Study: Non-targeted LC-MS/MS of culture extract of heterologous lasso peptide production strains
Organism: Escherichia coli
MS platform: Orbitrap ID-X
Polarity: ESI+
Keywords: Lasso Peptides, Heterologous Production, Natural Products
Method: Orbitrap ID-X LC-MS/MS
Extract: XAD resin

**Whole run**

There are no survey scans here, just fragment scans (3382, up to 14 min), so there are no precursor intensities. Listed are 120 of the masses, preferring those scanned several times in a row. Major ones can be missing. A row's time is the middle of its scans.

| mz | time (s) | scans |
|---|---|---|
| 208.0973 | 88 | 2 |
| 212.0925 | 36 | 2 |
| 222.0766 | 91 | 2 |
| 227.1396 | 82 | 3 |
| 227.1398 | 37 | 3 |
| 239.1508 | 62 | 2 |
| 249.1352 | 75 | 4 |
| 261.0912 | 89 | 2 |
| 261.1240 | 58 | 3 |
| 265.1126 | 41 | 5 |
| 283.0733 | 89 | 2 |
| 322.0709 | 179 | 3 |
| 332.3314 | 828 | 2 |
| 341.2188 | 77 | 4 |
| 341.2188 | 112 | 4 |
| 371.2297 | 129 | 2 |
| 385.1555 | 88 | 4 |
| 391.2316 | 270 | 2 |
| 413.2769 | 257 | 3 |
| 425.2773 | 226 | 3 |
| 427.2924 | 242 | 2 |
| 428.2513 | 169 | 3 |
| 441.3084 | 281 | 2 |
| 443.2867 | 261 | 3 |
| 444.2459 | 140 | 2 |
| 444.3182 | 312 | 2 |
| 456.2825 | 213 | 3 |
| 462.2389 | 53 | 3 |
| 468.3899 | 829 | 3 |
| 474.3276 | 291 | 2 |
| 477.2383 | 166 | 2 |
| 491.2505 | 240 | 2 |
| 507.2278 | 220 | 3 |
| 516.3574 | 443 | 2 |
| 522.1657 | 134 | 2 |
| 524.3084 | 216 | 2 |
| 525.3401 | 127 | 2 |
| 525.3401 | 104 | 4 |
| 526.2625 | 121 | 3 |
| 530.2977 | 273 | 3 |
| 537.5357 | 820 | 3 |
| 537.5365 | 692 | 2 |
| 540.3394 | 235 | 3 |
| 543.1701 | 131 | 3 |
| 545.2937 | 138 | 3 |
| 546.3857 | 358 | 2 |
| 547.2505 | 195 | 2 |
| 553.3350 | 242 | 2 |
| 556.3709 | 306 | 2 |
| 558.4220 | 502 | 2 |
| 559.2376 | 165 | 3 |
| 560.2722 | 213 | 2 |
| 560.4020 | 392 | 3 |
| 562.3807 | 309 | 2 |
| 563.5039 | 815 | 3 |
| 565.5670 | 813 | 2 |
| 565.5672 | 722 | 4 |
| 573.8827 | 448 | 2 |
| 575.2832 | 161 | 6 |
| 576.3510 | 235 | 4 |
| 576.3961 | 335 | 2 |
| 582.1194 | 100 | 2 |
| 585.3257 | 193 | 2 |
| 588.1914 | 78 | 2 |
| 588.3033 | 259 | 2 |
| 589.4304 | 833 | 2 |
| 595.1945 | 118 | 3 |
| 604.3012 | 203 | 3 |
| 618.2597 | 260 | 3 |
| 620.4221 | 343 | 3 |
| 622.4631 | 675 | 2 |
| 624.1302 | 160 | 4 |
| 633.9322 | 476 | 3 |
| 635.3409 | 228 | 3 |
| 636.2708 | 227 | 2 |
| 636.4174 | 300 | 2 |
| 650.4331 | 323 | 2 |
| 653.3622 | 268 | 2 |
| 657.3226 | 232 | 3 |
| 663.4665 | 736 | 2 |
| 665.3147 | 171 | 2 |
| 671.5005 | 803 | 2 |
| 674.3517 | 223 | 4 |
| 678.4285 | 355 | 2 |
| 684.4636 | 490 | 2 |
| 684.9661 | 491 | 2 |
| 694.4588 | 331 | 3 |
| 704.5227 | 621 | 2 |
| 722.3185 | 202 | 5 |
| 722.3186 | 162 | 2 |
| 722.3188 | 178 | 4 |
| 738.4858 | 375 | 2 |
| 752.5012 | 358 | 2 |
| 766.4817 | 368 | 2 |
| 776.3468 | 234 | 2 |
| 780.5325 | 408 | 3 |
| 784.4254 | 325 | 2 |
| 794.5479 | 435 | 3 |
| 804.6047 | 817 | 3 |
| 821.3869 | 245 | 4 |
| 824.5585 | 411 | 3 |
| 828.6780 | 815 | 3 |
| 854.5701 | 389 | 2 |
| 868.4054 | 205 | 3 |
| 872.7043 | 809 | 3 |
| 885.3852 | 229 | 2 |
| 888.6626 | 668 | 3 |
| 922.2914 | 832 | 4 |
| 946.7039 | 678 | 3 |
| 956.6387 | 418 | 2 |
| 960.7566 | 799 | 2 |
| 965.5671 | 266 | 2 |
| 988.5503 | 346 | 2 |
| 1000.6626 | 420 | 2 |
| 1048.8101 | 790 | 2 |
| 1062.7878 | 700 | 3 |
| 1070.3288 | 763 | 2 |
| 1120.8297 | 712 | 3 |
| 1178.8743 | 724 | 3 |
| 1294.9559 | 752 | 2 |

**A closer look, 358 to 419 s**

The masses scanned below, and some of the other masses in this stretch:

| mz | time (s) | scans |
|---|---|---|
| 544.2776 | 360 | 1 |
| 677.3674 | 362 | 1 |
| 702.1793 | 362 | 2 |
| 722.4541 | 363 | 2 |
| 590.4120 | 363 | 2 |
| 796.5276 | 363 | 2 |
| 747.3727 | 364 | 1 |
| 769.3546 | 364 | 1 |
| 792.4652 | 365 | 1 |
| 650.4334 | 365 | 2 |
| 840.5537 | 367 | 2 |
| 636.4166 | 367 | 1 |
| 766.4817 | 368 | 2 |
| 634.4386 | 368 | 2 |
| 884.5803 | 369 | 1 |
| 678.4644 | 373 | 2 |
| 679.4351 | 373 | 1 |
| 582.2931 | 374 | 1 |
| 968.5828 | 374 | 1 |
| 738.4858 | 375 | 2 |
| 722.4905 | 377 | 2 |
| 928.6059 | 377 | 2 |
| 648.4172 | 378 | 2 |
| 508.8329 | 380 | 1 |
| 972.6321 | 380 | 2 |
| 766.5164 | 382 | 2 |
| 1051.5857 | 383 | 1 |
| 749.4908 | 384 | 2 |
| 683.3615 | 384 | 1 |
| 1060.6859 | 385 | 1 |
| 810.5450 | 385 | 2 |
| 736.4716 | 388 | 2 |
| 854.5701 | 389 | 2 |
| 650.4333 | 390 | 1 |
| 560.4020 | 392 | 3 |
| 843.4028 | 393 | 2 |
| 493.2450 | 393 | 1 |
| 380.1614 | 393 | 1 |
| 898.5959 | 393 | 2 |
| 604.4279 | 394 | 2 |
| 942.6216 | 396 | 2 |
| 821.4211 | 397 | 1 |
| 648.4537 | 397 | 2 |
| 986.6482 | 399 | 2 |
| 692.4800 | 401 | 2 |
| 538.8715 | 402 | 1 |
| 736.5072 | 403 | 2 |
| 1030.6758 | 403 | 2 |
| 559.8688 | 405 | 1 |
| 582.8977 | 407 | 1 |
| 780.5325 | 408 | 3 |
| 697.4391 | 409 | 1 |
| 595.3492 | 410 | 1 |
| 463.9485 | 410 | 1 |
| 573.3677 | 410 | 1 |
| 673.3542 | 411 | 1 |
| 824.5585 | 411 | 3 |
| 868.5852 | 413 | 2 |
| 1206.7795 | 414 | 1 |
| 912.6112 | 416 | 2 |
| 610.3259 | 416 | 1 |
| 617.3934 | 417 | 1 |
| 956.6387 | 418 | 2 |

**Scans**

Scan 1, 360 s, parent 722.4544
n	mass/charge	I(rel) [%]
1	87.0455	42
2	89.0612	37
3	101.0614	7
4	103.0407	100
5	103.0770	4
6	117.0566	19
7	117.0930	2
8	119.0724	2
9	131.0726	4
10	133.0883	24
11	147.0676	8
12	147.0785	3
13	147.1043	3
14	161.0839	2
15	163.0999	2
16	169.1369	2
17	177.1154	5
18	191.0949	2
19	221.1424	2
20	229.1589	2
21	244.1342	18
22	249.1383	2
The ion is C32H68NO16+. Confidence 0.96. Likely class: Carboxylic acids and derivatives.
Peak formulas, by exact mass: 244.1342 C15H18NO2+

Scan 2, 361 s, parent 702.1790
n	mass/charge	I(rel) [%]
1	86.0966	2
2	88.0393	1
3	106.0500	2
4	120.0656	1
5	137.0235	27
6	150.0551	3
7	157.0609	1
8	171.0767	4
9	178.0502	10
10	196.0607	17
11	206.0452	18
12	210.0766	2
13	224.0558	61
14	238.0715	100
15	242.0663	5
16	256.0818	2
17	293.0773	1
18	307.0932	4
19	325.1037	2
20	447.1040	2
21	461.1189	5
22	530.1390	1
Ion C31H32N3O16+, likely [M+H]+ of C31H31N3O16; structure open. Confidence 0.97. Likely class: Benzene and substituted derivatives.
Peak formulas, by exact mass: 461.1189 C21H21N2O10+; 307.0932 C14H15N2O6+; 242.0663 C10H12NO6+; 238.0715 C11H12NO5+; 224.0558 C10H10NO5+; 206.0452 C10H8NO4+; 196.0607 C9H10NO4+; 178.0502 C9H8NO3+; 171.0767 C7H11N2O3+; 137.0235 C7H5O3+
Possible structures for C31H31N3O16 [M+H]+ (probability): COC(=O)C(COC(=O)C(COC(=O)C(CO)NC(=O)c1cccc(O)c1O)NC(=O)c1cccc(O)c1O)NC(=O)c1cccc(O)c1O (in silico), p=22%; something else, p=78%

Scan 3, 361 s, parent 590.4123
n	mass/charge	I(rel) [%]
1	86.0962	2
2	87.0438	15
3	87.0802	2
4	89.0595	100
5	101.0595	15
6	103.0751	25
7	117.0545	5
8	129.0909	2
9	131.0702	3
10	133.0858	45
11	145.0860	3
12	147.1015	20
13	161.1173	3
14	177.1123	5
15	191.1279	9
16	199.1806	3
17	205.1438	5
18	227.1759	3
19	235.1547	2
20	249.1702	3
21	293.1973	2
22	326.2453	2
Ion C27H60NO12+, likely [M+NH4]+ of C27H56O12; structure open. Confidence 0.96. Likely class: Organooxygen compounds.
Peak formulas, by exact mass: 205.1438 C10H21O4+; 191.1279 C9H19O4+; 177.1123 C8H17O4+; 147.1015 C7H15O3+; 117.0545 C5H9O3+; 103.0751 C5H11O2+; 101.0595 C5H9O2+; 89.0595 C4H9O2+; 87.0438 C4H7O2+

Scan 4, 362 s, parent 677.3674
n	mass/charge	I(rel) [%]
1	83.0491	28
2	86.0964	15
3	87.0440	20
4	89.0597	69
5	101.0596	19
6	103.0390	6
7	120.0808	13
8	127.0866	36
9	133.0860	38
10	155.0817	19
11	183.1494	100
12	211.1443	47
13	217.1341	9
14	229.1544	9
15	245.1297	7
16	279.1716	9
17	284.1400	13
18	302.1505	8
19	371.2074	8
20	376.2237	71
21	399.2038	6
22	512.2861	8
Ion C36H49N6O7+, likely [M+H]+ of C36H48N6O7; structure open. Confidence 0.94. Likely class: Polypeptides.
Peak formulas, by exact mass: 512.2861 C27H38N5O5+ (C9H11NO2 lost); 399.2038 C21H27N4O4+; 376.2237 C20H30N3O4+; 302.1505 C16H20N3O3+; 284.1400 C16H18N3O2+; 279.1716 C15H23N2O3+; 229.1544 C11H21N2O3+; 217.1341 C13H17N2O+; 211.1443 C11H19N2O2+; 183.1494 C10H19N2O+; 155.0817 C7H11N2O2+; 127.0866 C6H11N2O+; 120.0808 C8H10N+; 103.0390 C4H7O3+; 101.0596 C5H9O2+; 87.0440 C4H7O2+; 86.0964 C5H12N+; 83.0491 C5H7O+

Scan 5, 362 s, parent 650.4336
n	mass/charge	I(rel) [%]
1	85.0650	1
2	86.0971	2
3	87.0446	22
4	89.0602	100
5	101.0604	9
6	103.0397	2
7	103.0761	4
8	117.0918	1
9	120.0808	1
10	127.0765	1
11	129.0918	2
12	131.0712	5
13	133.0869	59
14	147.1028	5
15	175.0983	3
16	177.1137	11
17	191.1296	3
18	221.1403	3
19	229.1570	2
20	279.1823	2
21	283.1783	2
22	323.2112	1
Ion C29H64NO14+, likely [M+NH4]+ of C29H60O14; structure open. Confidence 0.92. Likely class: Organooxygen compounds.
Peak formulas, by exact mass: 131.0712 C6H11O3+; 103.0761 C5H11O2+; 101.0604 C5H9O2+; 89.0602 C4H9O2+; 87.0446 C4H7O2+

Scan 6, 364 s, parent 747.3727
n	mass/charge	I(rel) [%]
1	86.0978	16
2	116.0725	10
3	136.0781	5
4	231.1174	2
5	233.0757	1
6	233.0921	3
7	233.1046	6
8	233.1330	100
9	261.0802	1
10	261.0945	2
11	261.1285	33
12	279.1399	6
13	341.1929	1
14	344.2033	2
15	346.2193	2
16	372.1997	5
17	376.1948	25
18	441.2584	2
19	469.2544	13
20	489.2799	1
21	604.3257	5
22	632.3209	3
Ion C39H51N6O9+, likely [M+H]+ of C39H50N6O9; structure open. Confidence 0.98. Likely class: Polypeptides.
Peak formulas, by exact mass: 261.1285 C19H17O+; 233.1330 C18H17+
Possible structures for C39H50N6O9 [M+H]+ (probability): CC(C)CC(NC(=O)C(Cc1ccccc1)NC(=O)C1CCC(=O)N1)C(=O)N1CCCC1C(=O)NC(Cc1ccc(O)cc1)C(=O)N1CCCC1C(=O)O (in silico), p=18%; something else, p=82%

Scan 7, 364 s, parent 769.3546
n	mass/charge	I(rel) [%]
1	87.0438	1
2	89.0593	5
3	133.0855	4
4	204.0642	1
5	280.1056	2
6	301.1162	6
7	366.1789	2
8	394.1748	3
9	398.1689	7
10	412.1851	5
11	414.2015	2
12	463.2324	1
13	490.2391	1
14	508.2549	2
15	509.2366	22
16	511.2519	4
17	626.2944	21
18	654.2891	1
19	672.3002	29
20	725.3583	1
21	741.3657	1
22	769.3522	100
Appears at about the same time as scan 6, and the two masses fit one molecule, C39H50N6O9, as [M+H]+ there and [M+Na]+ here. The ion is then C39H50N6NaO9+.
Peak formulas, by exact mass: 769.3522 C39H50N6NaO9+ precursor; 654.2891 C34H41N5NaO7+ (C5H9NO2 lost); 626.2944 C33H41N5NaO6+ (C6H9NO3 lost); 398.1689 C19H25N3NaO5+; 280.1056 C14H15N3NaO2+; 87.0438 C4H7O2+

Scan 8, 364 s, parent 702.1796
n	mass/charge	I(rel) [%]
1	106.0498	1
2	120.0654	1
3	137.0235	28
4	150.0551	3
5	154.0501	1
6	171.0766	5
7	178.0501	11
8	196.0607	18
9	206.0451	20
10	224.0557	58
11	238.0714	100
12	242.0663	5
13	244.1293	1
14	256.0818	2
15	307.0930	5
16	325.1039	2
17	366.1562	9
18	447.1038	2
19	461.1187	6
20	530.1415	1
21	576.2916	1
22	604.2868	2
Ion C31H32N3O16+, likely [M+H]+ of C31H31N3O16; structure open. Confidence 0.97. Likely class: Benzene and substituted derivatives.
Peak formulas, by exact mass: 461.1187 C21H21N2O10+; 366.1562 C18H24NO7+; 307.0930 C14H15N2O6+; 242.0663 C10H12NO6+; 238.0714 C11H12NO5+; 224.0557 C10H10NO5+; 206.0451 C10H8NO4+; 196.0607 C9H10NO4+; 178.0501 C9H8NO3+; 171.0766 C7H11N2O3+; 137.0235 C7H5O3+
Possible structures for C31H31N3O16 [M+H]+ (probability): COC(=O)C(COC(=O)C(COC(=O)C(CO)NC(=O)c1cccc(O)c1O)NC(=O)c1cccc(O)c1O)NC(=O)c1cccc(O)c1O (in silico), p=22%; something else, p=78%

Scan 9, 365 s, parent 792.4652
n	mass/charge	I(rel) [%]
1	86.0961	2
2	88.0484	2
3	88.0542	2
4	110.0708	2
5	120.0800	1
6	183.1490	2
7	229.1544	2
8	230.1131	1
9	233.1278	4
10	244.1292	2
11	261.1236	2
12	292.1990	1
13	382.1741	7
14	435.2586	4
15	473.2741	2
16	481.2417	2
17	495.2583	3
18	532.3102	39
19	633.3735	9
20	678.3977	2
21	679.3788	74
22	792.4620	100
Ion C40H63N7NaO8+, likely [M+Na]+ of C40H63N7O8; structure open. Confidence 0.97. Likely class: Polypeptides.
Peak formulas, by exact mass: 792.4620 C40H63N7NaO8+ precursor; 233.1278 C13H17N2O2+

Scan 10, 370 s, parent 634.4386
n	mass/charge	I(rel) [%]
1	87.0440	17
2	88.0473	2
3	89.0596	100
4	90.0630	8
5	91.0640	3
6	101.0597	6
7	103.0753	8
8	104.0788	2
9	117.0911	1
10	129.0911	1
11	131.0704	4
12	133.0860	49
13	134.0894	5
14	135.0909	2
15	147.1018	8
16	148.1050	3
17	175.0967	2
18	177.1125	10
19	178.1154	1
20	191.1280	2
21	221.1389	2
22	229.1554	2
Ion C29H64NO13+, likely [M+NH4]+ of C29H60O13; structure open. Confidence 0.94. Likely class: Organooxygen compounds.
Peak formulas, by exact mass: 177.1125 C8H17O4+; 147.1018 C7H15O3+; 103.0753 C5H11O2+; 101.0597 C5H9O2+; 89.0596 C4H9O2+; 87.0440 C4H7O2+

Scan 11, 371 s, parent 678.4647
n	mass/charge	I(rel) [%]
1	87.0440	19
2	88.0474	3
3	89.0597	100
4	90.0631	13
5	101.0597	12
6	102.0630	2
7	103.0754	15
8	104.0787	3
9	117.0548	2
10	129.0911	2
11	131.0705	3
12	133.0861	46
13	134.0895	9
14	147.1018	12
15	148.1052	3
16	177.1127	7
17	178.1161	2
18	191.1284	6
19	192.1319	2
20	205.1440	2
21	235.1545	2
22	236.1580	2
Ion C31H68NO14+, likely [M+NH4]+ of C31H64O14; structure open. Confidence 0.91. Likely class: Organooxygen compounds.
Peak formulas, by exact mass: 191.1284 C9H19O4+; 177.1127 C8H17O4+; 147.1018 C7H15O3+; 103.0754 C5H11O2+; 101.0597 C5H9O2+; 89.0597 C4H9O2+; 87.0440 C4H7O2+

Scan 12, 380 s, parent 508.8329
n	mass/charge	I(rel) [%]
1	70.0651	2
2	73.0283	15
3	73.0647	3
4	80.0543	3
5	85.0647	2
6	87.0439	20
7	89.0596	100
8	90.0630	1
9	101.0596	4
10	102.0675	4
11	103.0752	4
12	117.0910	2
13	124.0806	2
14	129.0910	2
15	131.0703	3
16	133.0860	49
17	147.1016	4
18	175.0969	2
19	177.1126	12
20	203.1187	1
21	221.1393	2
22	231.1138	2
Small ions: 89.0596 C4H9O2+, 87.0439 C4H7O2+, 73.0283 C3H5O2+. No confident formula. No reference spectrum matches.

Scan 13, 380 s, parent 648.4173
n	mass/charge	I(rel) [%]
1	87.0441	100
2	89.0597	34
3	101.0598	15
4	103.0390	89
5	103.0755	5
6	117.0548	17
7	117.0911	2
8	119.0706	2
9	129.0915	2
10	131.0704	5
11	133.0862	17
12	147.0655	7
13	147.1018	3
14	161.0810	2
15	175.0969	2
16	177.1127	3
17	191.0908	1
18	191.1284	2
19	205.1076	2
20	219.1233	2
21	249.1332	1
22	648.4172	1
Ion C29H62NO14+, likely [M+NH4]+ of C29H58O14; structure open. Confidence 0.99. Likely class: Carboxylic acids and derivatives.
Peak formulas, by exact mass: 648.4172 C29H62NO14+ precursor; 147.0655 C6H11O4+; 131.0704 C6H11O3+; 117.0548 C5H9O3+; 103.0755 C5H11O2+; 103.0390 C4H7O3+; 101.0598 C5H9O2+; 89.0597 C4H9O2+; 87.0441 C4H7O2+
Possible structures for C29H58O14 [M+NH4]+ (probability): COCCOCCOCCOCCOCCOCCOCCOCCOCCOCCOCCOCC(=O)OC(C)(C)C, p=18%; COC(=O)CCOCCOCCOCCOCCOCCOCCOCCOCCOCCOCCOCCOC(C)C, p=10%; something else, p=72%

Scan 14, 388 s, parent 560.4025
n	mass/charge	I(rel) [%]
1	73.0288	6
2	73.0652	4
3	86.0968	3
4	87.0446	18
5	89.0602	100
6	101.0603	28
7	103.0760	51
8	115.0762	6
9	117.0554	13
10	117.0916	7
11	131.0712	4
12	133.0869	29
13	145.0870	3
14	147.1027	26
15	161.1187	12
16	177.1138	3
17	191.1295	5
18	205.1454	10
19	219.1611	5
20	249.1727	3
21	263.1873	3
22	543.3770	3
Ion C26H58NO11+, likely [M+NH4]+ of C26H54O11; structure open. Confidence 0.96. Likely class: Organooxygen compounds.
Peak formulas, by exact mass: 205.1454 C13H19NO+•; 131.0712 C6H11O3+; 117.0916 C6H13O2+; 117.0554 C5H9O3+; 115.0762 C6H11O2+; 103.0760 C5H11O2+; 101.0603 C5H9O2+; 89.0602 C4H9O2+; 87.0446 C4H7O2+; 73.0288 C3H5O2+

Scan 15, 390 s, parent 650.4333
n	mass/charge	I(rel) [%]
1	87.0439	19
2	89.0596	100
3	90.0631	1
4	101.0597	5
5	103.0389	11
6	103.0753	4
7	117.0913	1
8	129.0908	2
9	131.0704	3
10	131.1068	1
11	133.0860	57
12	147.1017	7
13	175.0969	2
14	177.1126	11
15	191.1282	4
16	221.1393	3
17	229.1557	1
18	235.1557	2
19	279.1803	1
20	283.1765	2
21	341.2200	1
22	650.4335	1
Ion C29H64NO14+, likely [M+NH4]+ of C29H60O14; structure open. Confidence 0.92. Likely class: Organooxygen compounds.
Peak formulas, by exact mass: 650.4335 C29H64NO14+ precursor; 177.1126 C8H17O4+; 147.1017 C7H15O3+; 103.0753 C5H11O2+; 103.0389 C4H7O3+; 101.0597 C5H9O2+; 89.0596 C4H9O2+; 87.0439 C4H7O2+

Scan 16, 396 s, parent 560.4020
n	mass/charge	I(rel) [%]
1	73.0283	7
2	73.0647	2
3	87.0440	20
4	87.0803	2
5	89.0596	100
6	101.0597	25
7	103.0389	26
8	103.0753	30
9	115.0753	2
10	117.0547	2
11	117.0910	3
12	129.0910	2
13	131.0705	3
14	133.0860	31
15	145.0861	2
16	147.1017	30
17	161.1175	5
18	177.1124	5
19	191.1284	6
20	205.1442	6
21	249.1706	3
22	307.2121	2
Ion C26H58NO11+, likely [M+NH4]+ of C26H54O11; structure open. Confidence 0.95. Likely class: Organooxygen compounds.
Peak formulas, by exact mass: 205.1442 C10H21O4+; 191.1284 C9H19O4+; 177.1124 C8H17O4+; 161.1175 C8H17O3+; 147.1017 C7H15O3+; 103.0753 C5H11O2+; 103.0389 C4H7O3+; 101.0597 C5H9O2+; 89.0596 C4H9O2+; 87.0440 C4H7O2+; 73.0283 C3H5O2+

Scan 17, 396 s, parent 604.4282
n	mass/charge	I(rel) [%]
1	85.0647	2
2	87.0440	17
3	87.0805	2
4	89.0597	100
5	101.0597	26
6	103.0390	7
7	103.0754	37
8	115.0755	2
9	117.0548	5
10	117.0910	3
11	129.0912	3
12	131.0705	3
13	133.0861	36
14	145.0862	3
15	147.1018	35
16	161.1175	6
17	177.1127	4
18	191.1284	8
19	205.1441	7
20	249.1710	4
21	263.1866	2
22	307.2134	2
Ion C28H62NO12+, likely [M+NH4]+ of C28H58O12; structure open. Confidence 0.94. Likely class: Organooxygen compounds.
Peak formulas, by exact mass: 205.1441 C10H21O4+; 191.1284 C9H19O4+; 161.1175 C8H17O3+; 147.1018 C7H15O3+; 117.0548 C5H9O3+; 103.0754 C5H11O2+; 103.0390 C4H7O3+; 101.0597 C5H9O2+; 89.0597 C4H9O2+; 87.0440 C4H7O2+

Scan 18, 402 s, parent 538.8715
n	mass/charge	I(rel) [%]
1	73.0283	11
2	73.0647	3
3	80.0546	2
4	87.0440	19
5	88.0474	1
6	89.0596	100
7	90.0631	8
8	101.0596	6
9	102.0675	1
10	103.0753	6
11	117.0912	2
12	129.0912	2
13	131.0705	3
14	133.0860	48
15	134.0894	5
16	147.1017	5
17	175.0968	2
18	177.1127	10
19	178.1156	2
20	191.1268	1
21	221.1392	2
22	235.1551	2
Small ions: 147.1017 C7H15O3+, 103.0753 C5H11O2+, 101.0596 C5H9O2+, 89.0596 C4H9O2+, 87.0440 C4H7O2+, 73.0283 C3H5O2+. No confident formula. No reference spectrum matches.

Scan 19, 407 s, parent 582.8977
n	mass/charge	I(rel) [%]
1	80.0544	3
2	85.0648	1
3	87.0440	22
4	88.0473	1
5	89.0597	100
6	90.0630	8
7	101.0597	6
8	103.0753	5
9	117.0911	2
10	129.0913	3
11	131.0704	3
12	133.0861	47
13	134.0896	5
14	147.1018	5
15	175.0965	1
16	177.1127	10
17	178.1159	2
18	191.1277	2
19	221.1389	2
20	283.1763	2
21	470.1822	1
Small ions: 103.0753 C5H11O2+, 101.0597 C5H9O2+, 89.0597 C4H9O2+, 87.0440 C4H7O2+. No confident formula. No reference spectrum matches.

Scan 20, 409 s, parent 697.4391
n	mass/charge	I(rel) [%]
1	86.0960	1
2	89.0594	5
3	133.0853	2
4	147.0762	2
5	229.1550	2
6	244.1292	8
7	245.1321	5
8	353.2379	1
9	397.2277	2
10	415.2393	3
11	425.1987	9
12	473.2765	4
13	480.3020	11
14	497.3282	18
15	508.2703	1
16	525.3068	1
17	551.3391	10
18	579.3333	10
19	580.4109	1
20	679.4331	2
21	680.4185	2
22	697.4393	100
Small ions: 147.0762 C5H11N2O3+, 89.0594 C4H9O2+, 86.0960 C5H12N+. No confident formula. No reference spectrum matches.

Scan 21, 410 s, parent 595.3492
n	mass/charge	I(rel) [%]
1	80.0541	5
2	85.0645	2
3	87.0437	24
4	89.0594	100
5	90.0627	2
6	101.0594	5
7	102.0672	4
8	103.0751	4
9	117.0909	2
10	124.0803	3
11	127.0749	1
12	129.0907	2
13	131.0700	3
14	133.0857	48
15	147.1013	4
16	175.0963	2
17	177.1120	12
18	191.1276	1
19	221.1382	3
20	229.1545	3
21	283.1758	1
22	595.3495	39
Candidate ion formulas, none certain: C32H51O10+, score 0.74. If C32H51O10+: peaks explained: 177.1120 C8H17O4+, 147.1013 C7H15O3+, 101.0594 C5H9O2+, 89.0594 C4H9O2+, 87.0437 C4H7O2+. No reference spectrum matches.

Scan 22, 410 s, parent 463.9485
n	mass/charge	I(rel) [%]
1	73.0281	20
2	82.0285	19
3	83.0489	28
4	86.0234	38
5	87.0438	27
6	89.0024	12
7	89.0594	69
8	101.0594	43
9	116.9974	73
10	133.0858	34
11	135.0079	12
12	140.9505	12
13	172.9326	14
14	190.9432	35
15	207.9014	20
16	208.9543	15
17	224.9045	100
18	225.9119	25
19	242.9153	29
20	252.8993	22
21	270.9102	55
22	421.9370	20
Neutral losses: C2H2O to 421.9370. Small ions: 89.0594 C4H9O2+, 87.0438 C4H7O2+, 86.0234 C3H4NO2+, 82.0285 C4H4NO+, 73.0281 C3H5O2+. No confident formula. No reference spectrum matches.

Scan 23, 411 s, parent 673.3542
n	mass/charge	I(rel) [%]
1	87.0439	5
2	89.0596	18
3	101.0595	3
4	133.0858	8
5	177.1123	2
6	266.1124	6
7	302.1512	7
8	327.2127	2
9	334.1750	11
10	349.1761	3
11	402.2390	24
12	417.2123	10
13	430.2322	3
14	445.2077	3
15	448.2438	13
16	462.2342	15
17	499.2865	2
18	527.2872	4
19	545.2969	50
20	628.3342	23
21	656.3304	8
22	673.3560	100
Best ion formula, uncertain: C31H50N6NaO9+. Confidence 0.51.
Peak formulas, by exact mass: 673.3560 C31H50N6NaO9+ precursor; 628.3342 C30H47N5NaO8+ (CH3NO lost); 527.2872 C28H39N4O6+; 101.0595 C5H9O2+; 87.0439 C4H7O2+

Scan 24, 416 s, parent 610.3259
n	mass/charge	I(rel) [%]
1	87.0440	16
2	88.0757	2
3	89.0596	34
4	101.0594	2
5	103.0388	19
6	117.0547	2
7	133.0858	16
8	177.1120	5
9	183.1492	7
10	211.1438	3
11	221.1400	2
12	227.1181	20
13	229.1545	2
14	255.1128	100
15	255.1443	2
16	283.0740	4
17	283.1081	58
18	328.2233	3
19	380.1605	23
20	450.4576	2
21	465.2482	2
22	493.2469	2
Best ion formula, uncertain: C32H44N5O7+. Confidence 0.55.
Peak formulas, by exact mass: 380.1605 C21H22N3O4+; 283.1081 C16H15N2O3+; 255.1128 C15H15N2O2+; 227.1181 C14H15N2O+; 183.1492 C10H19N2O+; 103.0388 C4H7O3+; 87.0440 C4H7O2+

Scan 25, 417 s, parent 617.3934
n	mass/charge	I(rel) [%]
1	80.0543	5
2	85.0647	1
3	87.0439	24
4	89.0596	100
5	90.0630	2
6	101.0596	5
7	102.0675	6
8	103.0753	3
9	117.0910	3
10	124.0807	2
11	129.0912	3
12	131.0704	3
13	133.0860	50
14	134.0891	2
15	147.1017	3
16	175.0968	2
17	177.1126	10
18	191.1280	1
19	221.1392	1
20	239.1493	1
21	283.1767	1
Small ions: 101.0596 C5H9O2+, 89.0596 C4H9O2+, 87.0439 C4H7O2+. Candidate ion formulas, none certain: C32H57O11+, score 0.11. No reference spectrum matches.

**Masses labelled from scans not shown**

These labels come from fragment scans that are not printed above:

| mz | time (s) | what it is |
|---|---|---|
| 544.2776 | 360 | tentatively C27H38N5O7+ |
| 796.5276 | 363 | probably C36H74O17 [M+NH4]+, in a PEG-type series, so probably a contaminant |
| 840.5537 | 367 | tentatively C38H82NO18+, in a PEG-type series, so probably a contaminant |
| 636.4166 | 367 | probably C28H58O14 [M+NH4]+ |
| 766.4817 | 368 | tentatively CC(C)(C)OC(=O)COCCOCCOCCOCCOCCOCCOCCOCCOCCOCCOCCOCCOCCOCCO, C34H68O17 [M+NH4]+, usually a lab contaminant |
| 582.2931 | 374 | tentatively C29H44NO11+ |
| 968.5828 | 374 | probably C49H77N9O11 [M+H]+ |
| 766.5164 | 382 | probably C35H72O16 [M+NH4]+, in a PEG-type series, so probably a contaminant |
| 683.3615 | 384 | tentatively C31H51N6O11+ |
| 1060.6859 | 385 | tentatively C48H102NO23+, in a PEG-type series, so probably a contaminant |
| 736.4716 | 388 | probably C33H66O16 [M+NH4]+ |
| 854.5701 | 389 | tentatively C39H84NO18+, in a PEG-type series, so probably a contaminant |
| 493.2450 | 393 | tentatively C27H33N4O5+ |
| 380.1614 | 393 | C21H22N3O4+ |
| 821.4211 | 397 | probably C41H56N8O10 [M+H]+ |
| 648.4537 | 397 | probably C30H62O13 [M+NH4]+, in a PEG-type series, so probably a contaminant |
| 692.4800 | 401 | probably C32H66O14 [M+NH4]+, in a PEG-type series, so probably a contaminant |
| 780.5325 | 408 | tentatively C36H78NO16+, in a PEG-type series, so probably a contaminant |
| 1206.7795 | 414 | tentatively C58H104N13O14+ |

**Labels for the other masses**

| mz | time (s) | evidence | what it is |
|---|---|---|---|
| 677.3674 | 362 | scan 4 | probably C36H48N6O7 [M+H]+ |
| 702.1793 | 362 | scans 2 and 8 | probably C31H31N3O16 [M+H]+ |
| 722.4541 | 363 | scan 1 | C32H68NO16+, in a PEG-type series, so probably a contaminant |
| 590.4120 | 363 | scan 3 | probably C27H56O12 [M+NH4]+, in a PEG-type series, so probably a contaminant |
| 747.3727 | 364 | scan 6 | probably C39H50N6O9 [M+H]+ |
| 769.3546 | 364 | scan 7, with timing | probably [M+Na]+ of the molecule that gives 747.3727 (C39H50N6O9) |
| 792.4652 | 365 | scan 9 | probably C40H63N7O8 [M+Na]+ |
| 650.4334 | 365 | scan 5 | probably C29H60O14 [M+NH4]+ |
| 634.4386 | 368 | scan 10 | probably C29H60O13 [M+NH4]+, in a PEG-type series, so probably a contaminant |
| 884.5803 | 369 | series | probably an ethoxylated polymer, in a series 44.026 Da apart in neutral mass |
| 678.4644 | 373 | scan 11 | probably C31H64O14 [M+NH4]+, in a PEG-type series, so probably a contaminant |
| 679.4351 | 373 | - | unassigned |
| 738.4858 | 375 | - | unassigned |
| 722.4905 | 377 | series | probably an ethoxylated polymer, in a series 44.026 Da apart in neutral mass |
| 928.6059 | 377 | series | probably an ethoxylated polymer, in a series 44.026 Da apart in neutral mass |
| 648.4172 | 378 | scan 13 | probably C29H58O14 [M+NH4]+ |
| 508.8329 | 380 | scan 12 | unassigned |
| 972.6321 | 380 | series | probably an ethoxylated polymer, in a series 44.026 Da apart in neutral mass |
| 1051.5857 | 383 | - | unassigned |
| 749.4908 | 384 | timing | probably [M+H]+ of the molecule that gives 766.5164 (C35H72O16), in a PEG-type series, so probably a contaminant |
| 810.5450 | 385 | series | probably an ethoxylated polymer, in a series 44.026 Da apart in neutral mass |
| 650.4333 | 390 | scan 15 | probably C29H60O14 [M+NH4]+ |
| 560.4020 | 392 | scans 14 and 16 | probably C26H54O11 [M+NH4]+, in a PEG-type series, so probably a contaminant |
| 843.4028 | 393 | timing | probably [M+Na]+ of the molecule that gives 821.4211 (C41H56N8O10) |
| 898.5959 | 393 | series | probably an ethoxylated polymer, in a series 44.026 Da apart in neutral mass |
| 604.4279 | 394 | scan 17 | probably C28H58O12 [M+NH4]+, in a PEG-type series, so probably a contaminant |
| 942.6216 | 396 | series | probably an ethoxylated polymer, in a series 44.026 Da apart in neutral mass |
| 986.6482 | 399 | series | probably an ethoxylated polymer, in a series 44.026 Da apart in neutral mass |
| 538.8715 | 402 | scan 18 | unassigned |
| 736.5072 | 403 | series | probably an ethoxylated polymer, in a series 44.026 Da apart in neutral mass |
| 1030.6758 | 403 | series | probably an ethoxylated polymer, in a series 44.026 Da apart in neutral mass |
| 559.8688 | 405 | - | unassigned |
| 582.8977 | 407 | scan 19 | unassigned |
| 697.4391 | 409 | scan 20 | unassigned |
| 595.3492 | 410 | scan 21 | unassigned |
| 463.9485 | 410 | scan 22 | unassigned |
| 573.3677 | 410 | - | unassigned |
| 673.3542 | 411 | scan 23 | tentatively C31H50N6NaO9+ |
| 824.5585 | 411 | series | probably an ethoxylated polymer, in a series 44.026 Da apart in neutral mass |
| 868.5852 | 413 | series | probably an ethoxylated polymer, in a series 44.026 Da apart in neutral mass |
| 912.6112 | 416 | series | probably an ethoxylated polymer, in a series 44.026 Da apart in neutral mass |
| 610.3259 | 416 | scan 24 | tentatively C32H44N5O7+ |
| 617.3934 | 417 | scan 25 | unassigned |
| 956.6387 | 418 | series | probably an ethoxylated polymer, in a series 44.026 Da apart in neutral mass |

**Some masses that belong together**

- At 364 s, 2 masses probably come from one molecule, C39H50N6O9: 747.3727 [M+H]+ and 769.3546 [M+Na]+.
- At 382 s, 2 masses probably come from one molecule, C35H72O16, in a PEG-type series, so probably a contaminant: 766.5164 [M+NH4]+ and 749.4908 [M+H]+.
- At 397 s, 2 masses probably come from one molecule, C41H56N8O10: 821.4211 [M+H]+ and 843.4028 [M+Na]+.